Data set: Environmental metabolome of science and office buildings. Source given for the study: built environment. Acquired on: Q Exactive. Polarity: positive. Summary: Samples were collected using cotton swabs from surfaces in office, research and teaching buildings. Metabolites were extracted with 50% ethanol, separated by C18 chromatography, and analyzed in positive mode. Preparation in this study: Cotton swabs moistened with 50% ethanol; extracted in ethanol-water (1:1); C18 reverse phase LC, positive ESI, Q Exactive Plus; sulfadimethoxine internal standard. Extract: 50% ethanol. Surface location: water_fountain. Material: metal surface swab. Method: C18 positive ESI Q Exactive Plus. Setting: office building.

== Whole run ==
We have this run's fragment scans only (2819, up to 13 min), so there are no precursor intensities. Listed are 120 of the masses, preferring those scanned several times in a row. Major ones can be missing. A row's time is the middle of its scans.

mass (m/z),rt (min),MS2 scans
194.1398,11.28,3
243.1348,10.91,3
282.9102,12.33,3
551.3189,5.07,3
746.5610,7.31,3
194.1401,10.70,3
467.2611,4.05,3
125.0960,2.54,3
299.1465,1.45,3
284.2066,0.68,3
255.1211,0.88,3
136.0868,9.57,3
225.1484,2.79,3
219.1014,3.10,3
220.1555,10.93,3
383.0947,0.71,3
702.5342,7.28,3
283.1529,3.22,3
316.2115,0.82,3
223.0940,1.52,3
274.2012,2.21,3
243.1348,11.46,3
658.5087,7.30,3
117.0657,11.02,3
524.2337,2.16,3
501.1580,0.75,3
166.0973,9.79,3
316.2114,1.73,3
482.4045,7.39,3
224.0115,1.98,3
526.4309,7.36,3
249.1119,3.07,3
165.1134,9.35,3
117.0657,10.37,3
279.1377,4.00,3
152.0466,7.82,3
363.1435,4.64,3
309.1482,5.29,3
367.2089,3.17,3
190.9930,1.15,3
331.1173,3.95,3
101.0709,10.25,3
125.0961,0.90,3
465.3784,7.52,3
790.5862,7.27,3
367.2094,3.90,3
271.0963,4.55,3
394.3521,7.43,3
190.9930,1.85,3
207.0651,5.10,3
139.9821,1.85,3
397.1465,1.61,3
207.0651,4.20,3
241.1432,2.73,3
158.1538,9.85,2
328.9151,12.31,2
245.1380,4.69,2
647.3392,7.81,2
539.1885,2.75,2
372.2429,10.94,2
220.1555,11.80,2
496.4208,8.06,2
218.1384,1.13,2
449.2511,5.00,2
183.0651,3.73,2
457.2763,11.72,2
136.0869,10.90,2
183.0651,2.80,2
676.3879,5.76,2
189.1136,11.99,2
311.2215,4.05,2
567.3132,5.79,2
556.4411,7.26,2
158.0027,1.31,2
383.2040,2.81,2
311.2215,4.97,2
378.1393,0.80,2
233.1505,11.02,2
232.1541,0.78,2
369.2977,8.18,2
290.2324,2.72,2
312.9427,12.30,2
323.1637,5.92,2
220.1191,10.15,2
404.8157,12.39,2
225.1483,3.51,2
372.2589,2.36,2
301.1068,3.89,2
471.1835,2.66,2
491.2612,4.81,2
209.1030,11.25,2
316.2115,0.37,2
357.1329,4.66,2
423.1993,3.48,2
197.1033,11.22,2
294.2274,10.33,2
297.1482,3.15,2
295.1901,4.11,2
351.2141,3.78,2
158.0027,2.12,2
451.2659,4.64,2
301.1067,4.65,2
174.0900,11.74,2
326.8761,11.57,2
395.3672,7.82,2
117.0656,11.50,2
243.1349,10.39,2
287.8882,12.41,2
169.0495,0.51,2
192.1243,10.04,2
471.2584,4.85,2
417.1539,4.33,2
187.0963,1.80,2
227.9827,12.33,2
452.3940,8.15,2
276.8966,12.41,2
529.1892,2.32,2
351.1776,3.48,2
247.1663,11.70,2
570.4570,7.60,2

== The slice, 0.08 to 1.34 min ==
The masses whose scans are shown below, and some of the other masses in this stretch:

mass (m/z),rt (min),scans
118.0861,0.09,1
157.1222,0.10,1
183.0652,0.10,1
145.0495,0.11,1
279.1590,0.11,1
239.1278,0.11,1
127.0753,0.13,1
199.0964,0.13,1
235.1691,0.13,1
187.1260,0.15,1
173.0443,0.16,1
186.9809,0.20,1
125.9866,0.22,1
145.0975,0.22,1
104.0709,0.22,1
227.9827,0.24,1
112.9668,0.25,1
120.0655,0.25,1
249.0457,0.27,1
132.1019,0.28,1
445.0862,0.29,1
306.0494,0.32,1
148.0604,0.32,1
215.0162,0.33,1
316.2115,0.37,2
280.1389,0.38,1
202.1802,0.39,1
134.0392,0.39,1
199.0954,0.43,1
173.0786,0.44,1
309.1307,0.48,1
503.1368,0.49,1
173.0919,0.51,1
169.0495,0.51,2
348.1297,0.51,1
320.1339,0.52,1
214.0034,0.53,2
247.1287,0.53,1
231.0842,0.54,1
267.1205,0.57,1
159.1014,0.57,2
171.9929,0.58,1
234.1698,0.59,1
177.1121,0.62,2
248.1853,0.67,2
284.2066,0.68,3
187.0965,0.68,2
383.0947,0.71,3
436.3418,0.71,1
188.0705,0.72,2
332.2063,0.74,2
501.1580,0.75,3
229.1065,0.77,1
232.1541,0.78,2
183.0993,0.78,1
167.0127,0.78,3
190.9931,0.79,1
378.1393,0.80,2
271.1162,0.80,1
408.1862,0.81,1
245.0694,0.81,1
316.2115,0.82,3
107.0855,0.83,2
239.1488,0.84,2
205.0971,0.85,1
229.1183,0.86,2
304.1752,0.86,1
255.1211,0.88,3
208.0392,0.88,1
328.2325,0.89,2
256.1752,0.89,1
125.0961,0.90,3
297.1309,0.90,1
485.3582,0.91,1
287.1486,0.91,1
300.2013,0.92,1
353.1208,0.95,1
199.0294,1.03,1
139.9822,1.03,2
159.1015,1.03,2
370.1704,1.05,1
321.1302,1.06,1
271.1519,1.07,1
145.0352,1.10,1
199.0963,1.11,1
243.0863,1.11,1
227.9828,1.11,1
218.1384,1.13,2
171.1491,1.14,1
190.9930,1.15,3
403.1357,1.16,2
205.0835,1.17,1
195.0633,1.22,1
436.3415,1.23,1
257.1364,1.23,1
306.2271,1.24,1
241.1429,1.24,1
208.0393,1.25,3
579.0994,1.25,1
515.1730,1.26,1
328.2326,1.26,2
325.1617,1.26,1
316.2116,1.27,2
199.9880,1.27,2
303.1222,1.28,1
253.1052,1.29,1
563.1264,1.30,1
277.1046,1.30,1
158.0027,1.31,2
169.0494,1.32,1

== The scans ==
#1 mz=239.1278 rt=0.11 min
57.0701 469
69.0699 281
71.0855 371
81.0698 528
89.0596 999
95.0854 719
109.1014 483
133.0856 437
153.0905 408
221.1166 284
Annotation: C13H19O4+; most likely C13H18O4 as [M+H]+. No structure assigned.
Annotated peaks: m/z 57.0701 C4H9+ | m/z 69.0699 C5H9+ | m/z 71.0855 C5H11+ | m/z 81.0698 C6H9+ | m/z 89.0596 C4H9O2+ | m/z 95.0854 C7H11+ | m/z 109.1014 C8H13+ | m/z 133.0856 C6H13O3+ | m/z 153.0905 C9H13O2+ | m/z 221.1166 C13H17O3+

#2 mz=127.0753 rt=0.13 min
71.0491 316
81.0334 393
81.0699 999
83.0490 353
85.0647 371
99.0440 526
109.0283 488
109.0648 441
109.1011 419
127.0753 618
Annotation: Composition C7H11O2+; not identified further.
Annotated peaks: m/z 71.0491 C4H7O+ | m/z 81.0334 C5H5O+ | m/z 81.0699 C6H9+ | m/z 83.0490 C5H7O+ | m/z 85.0647 C5H9O+ | m/z 99.0440 C5H7O2+ | m/z 109.0648 C7H9O+ | m/z 127.0753 C7H11O2+ precursor

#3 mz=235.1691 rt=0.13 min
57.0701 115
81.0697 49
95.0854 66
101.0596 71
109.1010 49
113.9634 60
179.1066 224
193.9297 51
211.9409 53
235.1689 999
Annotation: Composition C15H23O2+; not identified further.
Annotated peaks: m/z 57.0701 C4H9+ | m/z 81.0697 C6H9+ | m/z 95.0854 C7H11+ | m/z 101.0596 C5H9O2+ | m/z 109.1010 C8H13+ | m/z 179.1066 C11H15O2+ | m/z 235.1689 C15H23O2+ precursor

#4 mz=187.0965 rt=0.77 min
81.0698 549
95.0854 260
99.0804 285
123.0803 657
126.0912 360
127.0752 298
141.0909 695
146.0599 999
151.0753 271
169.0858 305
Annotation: C9H15O4+; most likely C9H14O4 as [M+H]+. No structure assigned.
Annotated peaks: m/z 81.0698 C6H9+ | m/z 95.0854 C7H11+ | m/z 99.0804 C6H11O+ | m/z 123.0803 C8H11O+ | m/z 127.0752 C7H11O2+ | m/z 141.0909 C8H13O2+ | m/z 151.0753 C9H11O2+ | m/z 169.0858 C9H13O3+

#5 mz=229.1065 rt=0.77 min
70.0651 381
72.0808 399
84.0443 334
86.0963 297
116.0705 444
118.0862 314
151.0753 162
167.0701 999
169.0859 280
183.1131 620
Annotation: Precursor loses C2H4O2 to 169.0859. By mass alone: 169.0859 C9H13O3+, 151.0753 C9H11O2+, 118.0862 C5H12NO2+, 86.0963 C5H12N+, 84.0443 C4H6NO+, 72.0808 C4H10N+, 70.0651 C4H8N+. Possible markers: 86.0963 (leucine or isoleucine immonium), 84.0443 (glutamate or glutamine fragment), 70.0651 (proline immonium).

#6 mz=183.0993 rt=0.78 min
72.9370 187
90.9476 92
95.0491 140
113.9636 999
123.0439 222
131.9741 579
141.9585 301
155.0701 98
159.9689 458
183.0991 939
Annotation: Ion formula probably C6H11N6O+. A better scan would help confirm this. Some main peaks are unassigned, so the spectrum may be mixed.

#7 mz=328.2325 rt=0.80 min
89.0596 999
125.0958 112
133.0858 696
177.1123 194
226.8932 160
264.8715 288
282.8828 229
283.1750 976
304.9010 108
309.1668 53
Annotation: Ion formula probably C14H34NO7+.
Annotated peaks: m/z 89.0596 C4H9O2+ | m/z 125.0958 C8H13O+ | m/z 133.0858 C6H13O3+ | m/z 177.1123 C8H17O4+ | m/z 283.1750 C12H27O7+
Possible structures for C14H30O7 [M+NH4]+ (probability): 0.28 CCOCCOCCOCCOCCOCCOCCO | 0.07 CCC(O)COCCOCCOCCOCCOCCO | 0.65 none of these

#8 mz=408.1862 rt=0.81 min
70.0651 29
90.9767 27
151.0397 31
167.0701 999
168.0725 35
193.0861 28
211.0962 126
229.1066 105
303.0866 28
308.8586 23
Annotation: Tentatively COc1cc(CC(O)CO)cc(OC)c1OC1OC(CO)C(O)C(O)C1O or a related isomer (C17H26O10, [M+NH4]+).
Annotated peaks: m/z 167.0701 C9H11O3+ | m/z 211.0962 C11H15O4+ | m/z 229.1066 C11H17O5+

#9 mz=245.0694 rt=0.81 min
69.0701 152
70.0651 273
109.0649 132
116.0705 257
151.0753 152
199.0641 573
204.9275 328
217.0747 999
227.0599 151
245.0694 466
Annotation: Reads as metal adduct ion. A better scan would help confirm this.

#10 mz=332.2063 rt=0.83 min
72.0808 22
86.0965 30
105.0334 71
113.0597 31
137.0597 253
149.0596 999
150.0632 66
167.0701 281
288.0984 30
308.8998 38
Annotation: C16H30NO6+; most likely C16H26O6 as [M+NH4]+. No structure assigned. A better scan would help confirm this.
Annotated peaks: m/z 105.0334 C7H5O+ | m/z 137.0597 C8H9O2+ | m/z 149.0596 C9H9O2+ | m/z 167.0701 C9H11O3+

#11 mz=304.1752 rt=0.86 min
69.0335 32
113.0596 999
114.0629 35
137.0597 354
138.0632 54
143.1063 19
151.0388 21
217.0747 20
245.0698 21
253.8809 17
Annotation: [M+NH4]+ of C14H22O6, probably C=C(C)C(=O)OCCOCCOCCOC(=O)C(=C)C. Class: Carboxylic acids and derivatives.
Annotated peaks: m/z 113.0596 C6H9O2+ (*CCOC(=O)C(=C)C) | m/z 137.0597 C8H9O2+
Possible structures for C14H22O6 [M+NH4]+ (probability): 0.76 C=C(C)C(=O)OCCOCCOCCOC(=O)C(=C)C | 0.24 none of these

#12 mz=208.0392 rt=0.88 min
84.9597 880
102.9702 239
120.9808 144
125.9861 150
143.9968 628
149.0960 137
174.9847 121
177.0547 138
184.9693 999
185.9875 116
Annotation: No confident match or formula.

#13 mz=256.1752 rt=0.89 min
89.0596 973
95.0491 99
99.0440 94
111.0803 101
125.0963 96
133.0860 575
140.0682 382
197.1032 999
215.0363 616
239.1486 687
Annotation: Composition C10H26NO6+; not identified further.
Annotated peaks: m/z 89.0596 C4H9O2+ | m/z 95.0491 C6H7O+ | m/z 99.0440 C5H7O2+ | m/z 111.0803 C7H11O+ | m/z 125.0963 C8H13O+ | m/z 133.0860 C6H13O3+ | m/z 239.1486 C10H23O6+

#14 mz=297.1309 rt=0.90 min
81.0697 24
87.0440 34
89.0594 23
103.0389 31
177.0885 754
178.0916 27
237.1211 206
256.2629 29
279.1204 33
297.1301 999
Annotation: Ion formula probably C13H22NaO6+. Another ion of the same compound would help confirm this.
Annotated peaks: m/z 87.0440 C4H7O2+ | m/z 103.0389 C4H7O3+ | m/z 177.0885 C9H14NaO2+ | m/z 279.1204 C13H20NaO5+ | m/z 297.1301 C13H22NaO6+ precursor

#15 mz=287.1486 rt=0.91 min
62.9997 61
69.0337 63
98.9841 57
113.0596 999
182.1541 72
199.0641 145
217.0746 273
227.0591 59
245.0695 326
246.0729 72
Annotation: Comes out with scan 11, and together they fit one molecule, C14H22O6, as [M+NH4]+ there and [M+H]+ here. [M+H]+ of C14H22O6, probably C=C(C)C(=O)OCCOCCOCCOC(=O)C(=C)C.
Annotated peaks: m/z 69.0337 C4H5O+ (*C(=O)C(=C)C) | m/z 113.0596 C6H9O2+ (*CCOC(=O)C(=C)C)
Possible structures for C14H22O6 [M+H]+ (probability): 0.74 C=C(C)C(=O)OCCOCCOCCOC(=O)C(=C)C | 0.26 none of these

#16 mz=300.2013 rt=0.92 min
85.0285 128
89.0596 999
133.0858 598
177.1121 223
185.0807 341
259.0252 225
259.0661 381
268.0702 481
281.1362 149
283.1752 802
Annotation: [M+NH4]+ of C12H26O7; best candidate, uncertain: Hexaethylene glycol, OCCOCCOCCOCCOCCOCCO.
Annotated peaks: m/z 85.0285 C4H5O2+ | m/z 89.0596 C4H9O2+ | m/z 133.0858 C6H13O3+ | m/z 283.1752 C12H27O7+
Possible structures for C12H26O7 [M+NH4]+ (probability): 0.64 Hexaethylene glycol, OCCOCCOCCOCCOCCOCCO | 0.36 none of these

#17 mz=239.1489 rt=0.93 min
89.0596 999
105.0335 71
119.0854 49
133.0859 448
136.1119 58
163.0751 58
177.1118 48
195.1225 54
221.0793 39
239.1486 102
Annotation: [M+H]+ of C10H22O6, probably pentaethylene glycol, OCCOCCOCCOCCOCCO. Class: Organooxygen compounds.
Annotated peaks: m/z 89.0596 C4H9O2+ (*CCOCCO) | m/z 105.0335 C7H5O+ | m/z 119.0854 C9H11+ | m/z 133.0859 C6H13O3+ (*CCOCCOCCO) | m/z 177.1118 C8H17O4+ (*CCOCCOCCOCCO) | m/z 195.1225 C8H19O5+ | m/z 239.1486 C10H23O6+ precursor
Possible structures for C10H22O6 [M+H]+ (probability): 0.86 pentaethylene glycol, OCCOCCOCCOCCOCCO | 0.14 none of these

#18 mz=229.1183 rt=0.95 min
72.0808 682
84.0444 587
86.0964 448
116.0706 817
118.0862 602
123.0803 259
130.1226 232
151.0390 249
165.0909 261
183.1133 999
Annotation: C10H17N2O4+; most likely C10H16N2O4 as [M+H]+. No structure assigned. Class: Carboxylic acids and derivatives. A better scan would help confirm this.
Annotated peaks: m/z 72.0808 C4H10N+ | m/z 84.0444 C4H6NO+ | m/z 86.0964 C5H12N+ | m/z 116.0706 C5H10NO2+ | m/z 118.0862 C5H12NO2+ | m/z 123.0803 C8H11O+ | m/z 130.1226 C7H16NO+ | m/z 151.0390 C8H7O3+ | m/z 183.1133 C9H15N2O2+

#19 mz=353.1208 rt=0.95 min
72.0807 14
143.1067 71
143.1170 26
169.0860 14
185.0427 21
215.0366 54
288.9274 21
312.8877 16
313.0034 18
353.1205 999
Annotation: Ion formula probably C15H22NaO8+. A better scan would help confirm this.
Annotated peaks: m/z 143.1067 C8H15O2+ | m/z 169.0860 C9H13O3+ | m/z 185.0427 C6H10NaO5+ | m/z 353.1205 C15H22NaO8+ precursor

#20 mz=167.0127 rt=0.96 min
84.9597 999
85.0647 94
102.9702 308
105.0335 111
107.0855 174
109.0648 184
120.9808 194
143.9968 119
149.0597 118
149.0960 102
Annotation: Reads as calcium adduct ion (CaC5H7N2O2+).

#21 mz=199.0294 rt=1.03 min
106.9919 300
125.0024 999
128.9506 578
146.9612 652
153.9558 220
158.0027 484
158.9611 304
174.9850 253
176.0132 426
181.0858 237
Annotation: No confident match or formula.

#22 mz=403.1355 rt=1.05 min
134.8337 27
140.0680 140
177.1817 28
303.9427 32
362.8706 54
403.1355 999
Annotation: Ion formula probably C19H24NaO8+. Another ion of the same compound would help confirm this.

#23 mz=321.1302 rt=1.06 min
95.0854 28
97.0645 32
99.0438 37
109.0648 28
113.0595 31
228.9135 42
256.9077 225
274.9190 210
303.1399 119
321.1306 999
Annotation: By mass alone: 113.0595 C6H9O2+, 109.0648 C7H9O+, 99.0438 C5H7O2+, 97.0645 C6H9O+, 95.0854 C7H11+.

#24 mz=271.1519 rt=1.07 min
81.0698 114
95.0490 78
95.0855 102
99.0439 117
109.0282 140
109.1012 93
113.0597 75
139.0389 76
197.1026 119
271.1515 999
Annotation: By mass alone: 109.1012 C8H13+, 109.0282 C6H5O2+, 99.0439 C5H7O2+, 95.0855 C7H11+, 95.0490 C6H7O+, 81.0698 C6H9+.

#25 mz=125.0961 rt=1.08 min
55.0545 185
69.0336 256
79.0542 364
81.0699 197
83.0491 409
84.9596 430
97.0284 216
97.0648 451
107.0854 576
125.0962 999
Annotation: C8H13O+; most likely C8H12O as [M+H]+. No structure assigned.
Annotated peaks: m/z 55.0545 C4H7+ | m/z 69.0336 C4H5O+ | m/z 79.0542 C6H7+ | m/z 81.0699 C6H9+ | m/z 83.0491 C5H7O+ | m/z 97.0648 C6H9O+ | m/z 107.0854 C8H11+ | m/z 125.0962 C8H13O+ precursor
Possible structures for C8H12O [M+H]+ (probability): 0.10 2-butylfuran, CCCCc1ccco1 | 0.07 2,3-Dimethyl-2-cyclohexen-1-one, CC1=C(C)C(=O)CCC1 | 0.06 octa-5,7-dien-4-one, C=CC=CC(=O)CCC | 0.04 1-Acetyl-1-cyclohexene, CC(=O)C1=CCCCC1 | 0.73 none of these

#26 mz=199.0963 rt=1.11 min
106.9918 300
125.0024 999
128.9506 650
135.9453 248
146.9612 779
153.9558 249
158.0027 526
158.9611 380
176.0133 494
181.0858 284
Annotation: C10H15O4+; most likely C10H14O4 as [M+H]+. No structure assigned. Some main peaks are unassigned, so the spectrum may be mixed.

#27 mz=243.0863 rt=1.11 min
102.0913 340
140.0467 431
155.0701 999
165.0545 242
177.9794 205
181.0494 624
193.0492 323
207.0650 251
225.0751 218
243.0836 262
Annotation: [M+H]+ of C11H14O6; best candidate, uncertain: 2,3-dihydroxy-1-(4-hydroxy-3,5-dimethoxyphenyl)propan-1-one, COc1cc(C(=O)C(O)CO)cc(OC)c1O.
Annotated peaks: m/z 140.0467 C7H8O3+• | m/z 155.0701 C8H11O3+ | m/z 165.0545 C9H9O3+ | m/z 181.0494 C9H9O4+ | m/z 193.0492 C10H9O4+ | m/z 207.0650 C11H11O4+ | m/z 225.0751 C11H13O5+ | m/z 243.0836 C11H15O6+ precursor
Possible structures for C11H14O6 [M+H]+ (probability): 0.55 2,3-dihydroxy-1-(4-hydroxy-3,5-dimethoxyphenyl)propan-1-one, COc1cc(C(=O)C(O)CO)cc(OC)c1O | 0.03 methyl 2-hydroxy-2-(4-hydroxy-3,5-dimethoxyphenyl)acetate, COC(=O)C(O)c1cc(OC)c(O)c(OC)c1 | 0.42 none of these

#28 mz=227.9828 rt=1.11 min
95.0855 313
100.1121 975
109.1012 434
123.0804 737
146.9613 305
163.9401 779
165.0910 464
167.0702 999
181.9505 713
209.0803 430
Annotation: Reads as iron adduct ion (FeC6H8N2O4+). A better scan would help confirm this.

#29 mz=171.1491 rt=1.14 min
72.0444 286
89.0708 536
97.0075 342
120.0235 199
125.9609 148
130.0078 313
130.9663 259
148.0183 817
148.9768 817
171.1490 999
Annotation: Ion formula probably C9H19N2O+. A better scan would help confirm this. Some main peaks are unassigned, so the spectrum may be mixed.

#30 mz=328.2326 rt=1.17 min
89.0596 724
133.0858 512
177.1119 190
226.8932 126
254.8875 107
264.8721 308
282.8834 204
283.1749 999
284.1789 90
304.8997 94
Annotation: Ion formula probably C14H34NO7+. Class: Organooxygen compounds.
Annotated peaks: m/z 89.0596 C4H9O2+ | m/z 133.0858 C6H13O3+ | m/z 177.1119 C8H17O4+ | m/z 283.1749 C12H27O7+
Possible structures for C14H30O7 [M+NH4]+ (probability): 0.28 CCOCCOCCOCCOCCOCCOCCO | 0.07 CCC(O)COCCOCCOCCOCCOCCO | 0.65 none of these

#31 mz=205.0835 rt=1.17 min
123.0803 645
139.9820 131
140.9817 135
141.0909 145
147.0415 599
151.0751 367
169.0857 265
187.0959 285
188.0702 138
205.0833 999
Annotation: Ion formula probably C10H14NaO3+.
Annotated peaks: m/z 123.0803 C8H11O+ | m/z 141.0909 C8H13O2+ | m/z 147.0415 C7H8NaO2+ | m/z 151.0751 C9H11O2+ | m/z 169.0857 C9H13O3+ | m/z 205.0833 C10H14NaO3+ precursor

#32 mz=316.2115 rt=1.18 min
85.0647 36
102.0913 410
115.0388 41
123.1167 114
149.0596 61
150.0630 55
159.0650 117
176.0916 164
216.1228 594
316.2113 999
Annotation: [M+H]+ of C16H29NO5; best candidate, uncertain: COC(=O)CCC(=O)OCCN1C(C)(C)CC(O)CC1(C)C.
Annotated peaks: m/z 85.0647 C5H9O+ | m/z 102.0913 C5H12NO+ | m/z 115.0388 C5H7O3+ | m/z 123.1167 C9H15+ | m/z 149.0596 C9H9O2+ | m/z 159.0650 C7H11O4+ | m/z 176.0916 C7H14NO4+ | m/z 216.1228 C10H18NO4+ | m/z 316.2113 C16H30NO5+ precursor
Possible structures for C16H29NO5 [M+H]+ (probability): 0.63 COC(=O)CCC(=O)OCCN1C(C)(C)CC(O)CC1(C)C | 0.06 C=C(CC(=O)OC)OOCCN1C(C)(C)CC(O)CC1(C)C | 0.03 COC(=O)CCC(=O)OCCN1C(C)(C)CCC(O)C1(C)C | 0.28 none of these

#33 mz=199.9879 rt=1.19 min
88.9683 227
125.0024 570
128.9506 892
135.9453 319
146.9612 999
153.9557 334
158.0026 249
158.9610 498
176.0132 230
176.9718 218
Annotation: Reads as iron adduct ion (FeC5H8N2O3+).

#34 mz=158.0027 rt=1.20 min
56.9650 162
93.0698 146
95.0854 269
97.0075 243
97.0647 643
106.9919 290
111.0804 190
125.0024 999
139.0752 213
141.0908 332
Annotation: Unassigned.

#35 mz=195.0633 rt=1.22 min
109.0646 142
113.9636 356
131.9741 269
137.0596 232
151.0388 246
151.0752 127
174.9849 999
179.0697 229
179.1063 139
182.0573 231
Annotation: Ion formula probably C8H12NaO4+. Some main peaks are unassigned, so the spectrum may be mixed.

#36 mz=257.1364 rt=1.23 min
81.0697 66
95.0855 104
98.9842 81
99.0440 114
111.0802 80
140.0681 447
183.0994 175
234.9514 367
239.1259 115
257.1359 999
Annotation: Precursor loses H2O to 239.1259. By mass alone: 111.0802 C7H11O+, 99.0440 C5H7O2+, 95.0855 C7H11+, 81.0697 C6H9+.

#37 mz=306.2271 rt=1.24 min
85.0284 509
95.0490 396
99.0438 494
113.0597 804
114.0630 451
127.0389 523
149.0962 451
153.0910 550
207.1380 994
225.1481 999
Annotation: Ion formula probably C15H32NO5+. This spectrum alone may not be enough to confirm it.
Annotated peaks: m/z 85.0284 C4H5O2+ | m/z 95.0490 C6H7O+ | m/z 99.0438 C5H7O2+ | m/z 113.0597 C6H9O2+ | m/z 127.0389 C6H7O3+ | m/z 149.0962 C10H13O+ | m/z 153.0910 C9H13O2+ | m/z 207.1380 C13H19O2+ | m/z 225.1481 C13H21O3+

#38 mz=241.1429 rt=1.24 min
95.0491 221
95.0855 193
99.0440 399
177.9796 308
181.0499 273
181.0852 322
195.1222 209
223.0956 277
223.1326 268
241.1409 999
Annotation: Precursor loses H2O to 223.1326, C6H10O4 to 95.0855. By mass alone: 99.0440 C5H7O2+, 95.0855 C7H11+, 95.0491 C6H7O+.

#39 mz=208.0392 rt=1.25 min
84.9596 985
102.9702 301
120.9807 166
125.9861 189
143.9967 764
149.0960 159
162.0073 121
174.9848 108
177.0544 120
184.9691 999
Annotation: No annotation.

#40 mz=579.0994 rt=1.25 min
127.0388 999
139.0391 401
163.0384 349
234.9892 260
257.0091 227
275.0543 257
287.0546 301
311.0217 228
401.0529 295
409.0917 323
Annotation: By mass alone: 139.0391 C7H7O3+, 127.0388 C6H7O3+. Ranked ion formulas (unconfirmed): C27H23N4O7S2+ 0.17.

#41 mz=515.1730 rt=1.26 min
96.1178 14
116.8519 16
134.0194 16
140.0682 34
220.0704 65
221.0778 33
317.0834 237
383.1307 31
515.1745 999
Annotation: Composition C21H32NaO13+; not identified further. A better scan would help confirm this.
Annotated peaks: m/z 220.0704 C10H13NaO4+• | m/z 221.0778 C10H14NaO4+ | m/z 317.0834 C11H18NaO9+ | m/z 383.1307 C16H24NaO9+ | m/z 515.1745 C21H32NaO13+ precursor
Possible structures for C21H32O13 [M+Na]+ (probability): 0.12 COc1cc(C(O)CCO)ccc1OC1OC(CO)C(O)C(O)C1OC1OCC(O)(CO)C1O | 0.05 COc1cc(COC2OC(COC3OCC(O)(CO)C3O)C(O)C(O)C2O)cc(OC)c1OC | 0.83 none of these

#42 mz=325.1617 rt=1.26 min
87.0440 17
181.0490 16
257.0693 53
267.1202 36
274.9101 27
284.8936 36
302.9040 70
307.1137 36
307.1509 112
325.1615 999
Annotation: C15H26NaO6+; most likely C15H26O6 as [M+Na]+. No structure assigned.

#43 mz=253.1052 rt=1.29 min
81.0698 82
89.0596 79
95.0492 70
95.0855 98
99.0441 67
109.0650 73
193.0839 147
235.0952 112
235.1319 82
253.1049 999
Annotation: Ion formula probably C11H18NaO5+. Another ion of the same compound would help confirm this.
Annotated peaks: m/z 81.0698 C6H9+ | m/z 89.0596 C4H9O2+ | m/z 95.0492 C6H7O+ | m/z 95.0855 C7H11+ | m/z 99.0441 C5H7O2+ | m/z 109.0650 C7H9O+ | m/z 193.0839 C9H14NaO3+ | m/z 253.1049 C11H18NaO5+ precursor

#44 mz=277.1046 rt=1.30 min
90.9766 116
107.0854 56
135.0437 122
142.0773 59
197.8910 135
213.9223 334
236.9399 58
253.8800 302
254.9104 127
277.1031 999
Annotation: By mass alone: 107.0854 C8H11+.

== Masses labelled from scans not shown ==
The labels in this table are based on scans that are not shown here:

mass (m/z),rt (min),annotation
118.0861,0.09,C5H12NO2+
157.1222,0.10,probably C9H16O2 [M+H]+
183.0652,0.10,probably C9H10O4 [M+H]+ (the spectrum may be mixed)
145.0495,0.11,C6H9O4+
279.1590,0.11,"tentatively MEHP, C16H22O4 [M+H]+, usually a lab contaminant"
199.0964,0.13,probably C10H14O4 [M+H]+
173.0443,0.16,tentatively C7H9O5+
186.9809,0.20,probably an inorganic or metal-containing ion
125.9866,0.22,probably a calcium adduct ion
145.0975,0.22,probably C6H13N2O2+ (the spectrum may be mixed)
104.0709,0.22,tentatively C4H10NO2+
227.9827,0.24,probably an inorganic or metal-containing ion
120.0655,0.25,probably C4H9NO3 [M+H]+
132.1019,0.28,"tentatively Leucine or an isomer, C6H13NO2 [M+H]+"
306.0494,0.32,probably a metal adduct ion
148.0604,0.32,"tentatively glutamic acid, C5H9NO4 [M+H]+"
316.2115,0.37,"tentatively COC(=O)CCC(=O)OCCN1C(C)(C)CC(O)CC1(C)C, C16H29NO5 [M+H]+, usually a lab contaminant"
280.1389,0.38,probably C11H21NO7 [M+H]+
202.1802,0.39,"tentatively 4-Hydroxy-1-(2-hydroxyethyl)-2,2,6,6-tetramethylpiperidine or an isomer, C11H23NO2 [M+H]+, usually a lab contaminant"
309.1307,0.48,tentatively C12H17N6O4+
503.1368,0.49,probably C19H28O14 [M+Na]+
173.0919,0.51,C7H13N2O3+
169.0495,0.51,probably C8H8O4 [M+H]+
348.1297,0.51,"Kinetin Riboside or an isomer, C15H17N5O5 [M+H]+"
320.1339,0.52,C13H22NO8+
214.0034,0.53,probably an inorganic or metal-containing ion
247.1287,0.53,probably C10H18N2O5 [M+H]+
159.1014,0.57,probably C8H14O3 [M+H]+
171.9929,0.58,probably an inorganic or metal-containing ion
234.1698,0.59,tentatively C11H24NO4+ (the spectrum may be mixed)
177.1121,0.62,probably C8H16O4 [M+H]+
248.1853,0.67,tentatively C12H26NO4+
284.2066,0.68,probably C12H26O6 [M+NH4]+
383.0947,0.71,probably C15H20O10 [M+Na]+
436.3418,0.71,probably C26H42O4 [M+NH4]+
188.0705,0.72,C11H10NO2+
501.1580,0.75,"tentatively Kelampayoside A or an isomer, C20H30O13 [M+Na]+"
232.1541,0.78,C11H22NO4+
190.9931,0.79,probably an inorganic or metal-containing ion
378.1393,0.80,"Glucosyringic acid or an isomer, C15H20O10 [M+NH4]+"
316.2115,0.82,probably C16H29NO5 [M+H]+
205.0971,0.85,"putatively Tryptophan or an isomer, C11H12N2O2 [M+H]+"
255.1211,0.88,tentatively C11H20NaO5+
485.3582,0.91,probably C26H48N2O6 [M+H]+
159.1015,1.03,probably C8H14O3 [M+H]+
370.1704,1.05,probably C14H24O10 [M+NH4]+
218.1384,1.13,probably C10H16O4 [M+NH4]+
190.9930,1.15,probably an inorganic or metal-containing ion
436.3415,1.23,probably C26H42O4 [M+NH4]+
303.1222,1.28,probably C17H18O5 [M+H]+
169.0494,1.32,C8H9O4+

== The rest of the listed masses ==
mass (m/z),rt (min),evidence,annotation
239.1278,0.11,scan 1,probably C13H18O4 [M+H]+
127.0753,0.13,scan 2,C7H11O2+
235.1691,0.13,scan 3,C15H23O2+
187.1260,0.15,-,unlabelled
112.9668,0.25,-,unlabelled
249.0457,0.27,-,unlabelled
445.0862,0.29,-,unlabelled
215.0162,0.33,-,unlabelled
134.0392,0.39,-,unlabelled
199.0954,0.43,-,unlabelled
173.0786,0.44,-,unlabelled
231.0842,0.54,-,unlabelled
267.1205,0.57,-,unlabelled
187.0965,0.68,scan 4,probably C9H14O4 [M+H]+
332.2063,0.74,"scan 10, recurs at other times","probably C16H26O6 [M+NH4]+ (perhaps background, or a peak's tail)"
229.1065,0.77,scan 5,unlabelled
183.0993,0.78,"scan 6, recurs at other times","tentatively C6H11N6O+ (the spectrum may be mixed) (perhaps background, or a peak's tail)"
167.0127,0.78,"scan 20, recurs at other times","probably a calcium adduct ion (perhaps background, or a peak's tail)"
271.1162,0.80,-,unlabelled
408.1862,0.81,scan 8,"tentatively COc1cc(CC(O)CO)cc(OC)c1OC1OC(CO)C(O)C(O)C1O or an isomer, C17H26O10 [M+NH4]+"
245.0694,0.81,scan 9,probably a metal adduct ion
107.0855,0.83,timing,probably [M+H-H2O]+ of the molecule that gives 125.0961 (C8H12O)
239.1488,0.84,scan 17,"likely pentaethylene glycol, C10H22O6 [M+H]+, usually a lab contaminant"
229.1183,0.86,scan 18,probably C10H16N2O4 [M+H]+
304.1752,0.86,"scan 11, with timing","probably [M+NH4]+ of the molecule that gives 287.1486 (likely C=C(C)C(=O)OCCOCCOCCOC(=O)C(=C)C), usually a lab contaminant"
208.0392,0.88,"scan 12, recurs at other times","unlabelled (perhaps background, or a peak's tail)"
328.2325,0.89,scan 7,tentatively C14H34NO7+
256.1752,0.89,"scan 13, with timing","probably [M+NH4]+ of the molecule that gives 239.1488 (likely pentaethylene glycol), usually a lab contaminant"
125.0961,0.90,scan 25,probably C8H12O [M+H]+
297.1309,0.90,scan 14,tentatively C13H22NaO6+
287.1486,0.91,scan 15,"likely C=C(C)C(=O)OCCOCCOCCOC(=O)C(=C)C, C14H22O6 [M+H]+, usually a lab contaminant"
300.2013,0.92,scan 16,"tentatively Hexaethylene glycol, C12H26O7 [M+NH4]+, usually a lab contaminant"
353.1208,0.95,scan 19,tentatively C15H22NaO8+
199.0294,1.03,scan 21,unlabelled
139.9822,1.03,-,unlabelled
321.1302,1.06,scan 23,unlabelled
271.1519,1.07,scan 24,unlabelled
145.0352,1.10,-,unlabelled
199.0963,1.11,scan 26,probably C10H14O4 [M+H]+ (the spectrum may be mixed)
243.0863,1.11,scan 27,"tentatively 2,3-dihydroxy-1-(4-hydroxy-3,5-dimethoxyphenyl)propan-1-one, C11H14O6 [M+H]+"
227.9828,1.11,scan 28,probably an iron adduct ion
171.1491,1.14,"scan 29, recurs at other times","tentatively C9H19N2O+ (the spectrum may be mixed) (perhaps background, or a peak's tail)"
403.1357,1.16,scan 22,tentatively C19H24NaO8+
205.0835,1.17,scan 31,tentatively C10H14NaO3+
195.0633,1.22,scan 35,tentatively C8H12NaO4+ (the spectrum may be mixed)
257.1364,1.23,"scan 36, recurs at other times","unlabelled (perhaps background, or a peak's tail)"
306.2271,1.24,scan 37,tentatively C15H32NO5+
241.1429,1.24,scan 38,unlabelled
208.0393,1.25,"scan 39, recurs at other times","unlabelled (perhaps background, or a peak's tail)"
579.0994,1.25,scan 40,unlabelled
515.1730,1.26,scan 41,probably C21H32NaO13+
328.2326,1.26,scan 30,tentatively C14H34NO7+
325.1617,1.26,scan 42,probably C15H26O6 [M+Na]+
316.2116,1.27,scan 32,"tentatively COC(=O)CCC(=O)OCCN1C(C)(C)CC(O)CC1(C)C, C16H29NO5 [M+H]+, usually a lab contaminant"
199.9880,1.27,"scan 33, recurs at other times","probably an iron adduct ion (perhaps background, or a peak's tail)"
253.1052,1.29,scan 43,tentatively C11H18NaO5+
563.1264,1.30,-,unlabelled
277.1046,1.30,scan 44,unlabelled
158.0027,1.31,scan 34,unlabelled

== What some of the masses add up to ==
- At 0.84 min, 2 masses probably come from one molecule, likely pentaethylene glycol (C10H22O6), usually a lab contaminant: 239.1488 [M+H]+ and 256.1752 [M+NH4]+.
- At 0.90 min, 2 masses probably come from one molecule, C8H12O: 125.0961 [M+H]+ and 107.0855 [M+H-H2O]+.
- At 0.91 min, 2 masses probably come from one molecule, likely C=C(C)C(=O)OCCOCCOCCOC(=O)C(=C)C (C14H22O6), usually a lab contaminant: 287.1486 [M+H]+ and 304.1752 [M+NH4]+.